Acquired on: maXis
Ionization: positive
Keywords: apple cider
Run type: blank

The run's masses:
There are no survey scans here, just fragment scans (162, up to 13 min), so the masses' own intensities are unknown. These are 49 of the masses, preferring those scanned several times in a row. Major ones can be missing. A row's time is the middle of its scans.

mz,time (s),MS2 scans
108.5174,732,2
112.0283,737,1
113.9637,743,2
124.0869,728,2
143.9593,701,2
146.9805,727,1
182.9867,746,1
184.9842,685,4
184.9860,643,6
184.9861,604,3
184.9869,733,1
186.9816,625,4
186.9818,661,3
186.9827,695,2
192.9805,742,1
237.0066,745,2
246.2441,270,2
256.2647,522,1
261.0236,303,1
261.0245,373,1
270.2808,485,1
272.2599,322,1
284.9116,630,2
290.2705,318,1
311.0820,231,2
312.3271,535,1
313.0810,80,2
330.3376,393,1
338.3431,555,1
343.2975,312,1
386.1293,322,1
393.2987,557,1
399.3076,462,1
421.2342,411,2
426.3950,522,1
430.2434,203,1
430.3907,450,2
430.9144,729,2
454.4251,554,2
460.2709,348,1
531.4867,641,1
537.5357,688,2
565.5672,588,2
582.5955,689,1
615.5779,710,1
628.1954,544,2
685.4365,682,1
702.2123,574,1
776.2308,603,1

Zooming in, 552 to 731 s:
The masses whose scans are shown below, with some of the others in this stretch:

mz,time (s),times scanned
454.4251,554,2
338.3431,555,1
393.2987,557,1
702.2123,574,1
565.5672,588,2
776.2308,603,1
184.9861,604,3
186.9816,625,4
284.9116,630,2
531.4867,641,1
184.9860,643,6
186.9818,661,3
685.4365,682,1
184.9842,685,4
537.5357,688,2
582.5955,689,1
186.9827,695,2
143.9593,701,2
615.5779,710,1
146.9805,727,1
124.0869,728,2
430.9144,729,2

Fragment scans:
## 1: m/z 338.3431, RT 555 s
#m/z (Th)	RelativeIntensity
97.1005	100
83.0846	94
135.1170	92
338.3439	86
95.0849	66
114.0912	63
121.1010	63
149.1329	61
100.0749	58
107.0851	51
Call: Likely formula C22H43NO ([M+H]+, ion C22H44NO+). (p = 0.97). Class: Fatty Acyls.
Peaks: 338.3439 C22H44NO+ (precursor) | 149.1329 C11H17+ | 135.1170 C10H15+ | 121.1010 C9H13+ | 114.0912 C6H12NO+ | 107.0851 C8H11+ | 100.0749 C5H10NO+ | 97.1005 C7H13+ | 95.0849 C7H11+ | 83.0846 C6H11+

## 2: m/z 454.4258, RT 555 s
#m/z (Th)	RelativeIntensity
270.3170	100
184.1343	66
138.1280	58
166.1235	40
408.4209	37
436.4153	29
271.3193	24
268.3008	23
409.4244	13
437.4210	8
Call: [M+H]+ of C28H55NO3; a weak lead is 10-(octadecylamino)-10-oxodecanoic acid, CCCCCCCCCCCCCCCCCCNC(=O)CCCCCCCCC(=O)O or something close to it. (p = 0.69). Class: Fatty Acyls.
Peaks: 436.4153 C28H54NO2+ (loss of H2O) | 408.4209 C27H54NO+ (loss of CH2O2) | 270.3170 C18H40N+ | 268.3008 C18H38N+ | 184.1343 C10H18NO2+ | 166.1235 C10H16NO+ | 138.1280 C9H16N+

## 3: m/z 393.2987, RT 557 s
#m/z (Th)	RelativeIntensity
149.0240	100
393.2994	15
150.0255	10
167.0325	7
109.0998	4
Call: Likely formula C22H42O4 ([M+Na]+, ion C22H42NaO4+).

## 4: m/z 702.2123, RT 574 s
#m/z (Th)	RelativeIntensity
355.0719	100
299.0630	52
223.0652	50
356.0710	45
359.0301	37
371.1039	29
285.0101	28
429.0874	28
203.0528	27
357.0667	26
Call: Likely siloxane background ion. (p = 0.95)

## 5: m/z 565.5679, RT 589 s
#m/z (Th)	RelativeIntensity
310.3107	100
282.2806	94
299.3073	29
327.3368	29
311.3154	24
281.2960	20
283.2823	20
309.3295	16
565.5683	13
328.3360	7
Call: [M+H]+ of C36H72N2O2; probably N-[2-(hexadecanoylamino)ethyl]octadecanamide, CCCCCCCCCCCCCCCCCC(=O)NCCNC(=O)CCCCCCCCCCCCCCC or a near isomer. (p = 0.73). Class: Fatty Acyls.
Peaks: 565.5683 C36H73N2O2+ (precursor) | 327.3368 C20H43N2O+ | 310.3107 C20H40NO+ | 299.3073 C18H39N2O+ | 282.2806 C18H36NO+ | 281.2960 C18H37N2+

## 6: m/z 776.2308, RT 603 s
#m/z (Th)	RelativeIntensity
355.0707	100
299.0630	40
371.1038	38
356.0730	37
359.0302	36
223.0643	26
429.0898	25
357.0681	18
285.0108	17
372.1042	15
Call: Likely siloxane background ion. (p = 0.95)

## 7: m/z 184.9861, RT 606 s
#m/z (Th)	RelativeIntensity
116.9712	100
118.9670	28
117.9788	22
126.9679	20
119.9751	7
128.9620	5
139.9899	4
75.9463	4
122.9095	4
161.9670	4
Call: Likely inorganic or metal-containing ion. (p = 0.80)

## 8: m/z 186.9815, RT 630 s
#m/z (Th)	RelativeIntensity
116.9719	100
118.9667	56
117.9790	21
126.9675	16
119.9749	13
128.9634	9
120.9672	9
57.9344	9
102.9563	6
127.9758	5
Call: Likely inorganic or metal-containing ion. (p = 0.80)

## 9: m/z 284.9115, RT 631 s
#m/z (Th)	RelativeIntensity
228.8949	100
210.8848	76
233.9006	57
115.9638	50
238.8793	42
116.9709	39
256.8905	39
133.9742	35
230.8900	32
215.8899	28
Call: Likely inorganic or metal-containing ion. (p = 0.80)

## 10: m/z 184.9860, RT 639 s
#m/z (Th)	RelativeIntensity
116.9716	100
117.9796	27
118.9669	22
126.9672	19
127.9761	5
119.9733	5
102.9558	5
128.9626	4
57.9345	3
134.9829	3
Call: Likely inorganic or metal-containing ion. (p = 0.80)

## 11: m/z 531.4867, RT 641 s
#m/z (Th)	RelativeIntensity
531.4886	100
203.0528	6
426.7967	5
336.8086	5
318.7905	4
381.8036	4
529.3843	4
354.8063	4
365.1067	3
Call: Composition C32H64N2NaO2+; not identified further. This ion alone may not settle the call.

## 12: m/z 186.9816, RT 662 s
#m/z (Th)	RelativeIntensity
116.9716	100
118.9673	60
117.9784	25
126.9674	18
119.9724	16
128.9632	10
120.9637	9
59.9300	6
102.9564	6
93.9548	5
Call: Likely inorganic or metal-containing ion. (p = 0.80)

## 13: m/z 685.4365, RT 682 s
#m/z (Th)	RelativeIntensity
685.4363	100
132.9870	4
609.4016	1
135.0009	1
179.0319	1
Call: Tentative composition C42H63NaO4P+. This ion alone may not settle the call.

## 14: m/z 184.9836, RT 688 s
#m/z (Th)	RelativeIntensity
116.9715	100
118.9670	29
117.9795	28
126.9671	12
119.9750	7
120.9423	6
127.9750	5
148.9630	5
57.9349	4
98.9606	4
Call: Likely inorganic or metal-containing ion. (p = 0.80)

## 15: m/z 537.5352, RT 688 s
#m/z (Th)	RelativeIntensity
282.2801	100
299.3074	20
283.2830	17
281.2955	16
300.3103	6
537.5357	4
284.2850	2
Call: [M+H]+ of C34H68N2O2; a weak lead is N-[2-(hexadecanoylamino)ethyl]hexadecanamide, CCCCCCCCCCCCCCCC(=O)NCCNC(=O)CCCCCCCCCCCCCCC or something close to it. (p = 0.68). Class: Fatty Acyls.
Peaks: 537.5357 C34H69N2O2+ (precursor) | 299.3074 C18H39N2O+ | 282.2801 C18H36NO+ | 281.2955 C18H37N2+

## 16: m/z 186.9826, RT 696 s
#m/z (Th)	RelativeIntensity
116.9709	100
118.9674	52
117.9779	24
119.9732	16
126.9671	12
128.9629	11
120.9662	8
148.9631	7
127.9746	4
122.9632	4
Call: Likely inorganic or metal-containing ion. (p = 0.80)

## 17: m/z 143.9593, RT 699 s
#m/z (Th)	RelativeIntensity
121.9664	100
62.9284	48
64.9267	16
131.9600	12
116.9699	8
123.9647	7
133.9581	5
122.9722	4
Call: Likely inorganic or metal-containing ion. (p = 0.80)

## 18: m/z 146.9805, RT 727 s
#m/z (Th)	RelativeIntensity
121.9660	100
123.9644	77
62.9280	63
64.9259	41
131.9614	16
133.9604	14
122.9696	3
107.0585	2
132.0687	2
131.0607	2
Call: Likely inorganic or metal-containing ion. (p = 0.80)

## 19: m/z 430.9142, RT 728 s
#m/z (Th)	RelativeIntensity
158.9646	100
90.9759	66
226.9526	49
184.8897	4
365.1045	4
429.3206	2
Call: Likely salt cluster ion. (p = 0.80)

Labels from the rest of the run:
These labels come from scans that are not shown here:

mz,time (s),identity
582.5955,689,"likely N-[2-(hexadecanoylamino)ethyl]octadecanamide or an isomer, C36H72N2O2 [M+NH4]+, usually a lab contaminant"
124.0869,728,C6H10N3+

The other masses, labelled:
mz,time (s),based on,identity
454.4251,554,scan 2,"tentatively 10-(octadecylamino)-10-oxodecanoic acid or an isomer, C28H55NO3 [M+H]+, usually a lab contaminant"
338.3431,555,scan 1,probably C22H43NO [M+H]+
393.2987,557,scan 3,probably C22H42O4 [M+Na]+
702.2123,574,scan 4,probably a siloxane background ion
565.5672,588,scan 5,"likely N-[2-(hexadecanoylamino)ethyl]octadecanamide or an isomer, C36H72N2O2 [M+H]+, usually a lab contaminant"
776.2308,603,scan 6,probably a siloxane background ion
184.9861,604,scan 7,probably an inorganic or metal-containing ion
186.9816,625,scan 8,probably an inorganic or metal-containing ion
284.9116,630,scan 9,probably an inorganic or metal-containing ion
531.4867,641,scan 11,probably C32H64N2NaO2+
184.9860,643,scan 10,probably an inorganic or metal-containing ion
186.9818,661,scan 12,probably an inorganic or metal-containing ion
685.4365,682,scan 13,tentatively C42H63NaO4P+
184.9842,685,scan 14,probably an inorganic or metal-containing ion
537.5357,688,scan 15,"tentatively N-[2-(hexadecanoylamino)ethyl]hexadecanamide or an isomer, C34H68N2O2 [M+H]+, usually a lab contaminant"
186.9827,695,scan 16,probably an inorganic or metal-containing ion
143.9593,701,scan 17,probably an inorganic or metal-containing ion
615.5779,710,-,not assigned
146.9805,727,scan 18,probably an inorganic or metal-containing ion
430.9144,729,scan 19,probably a salt cluster ion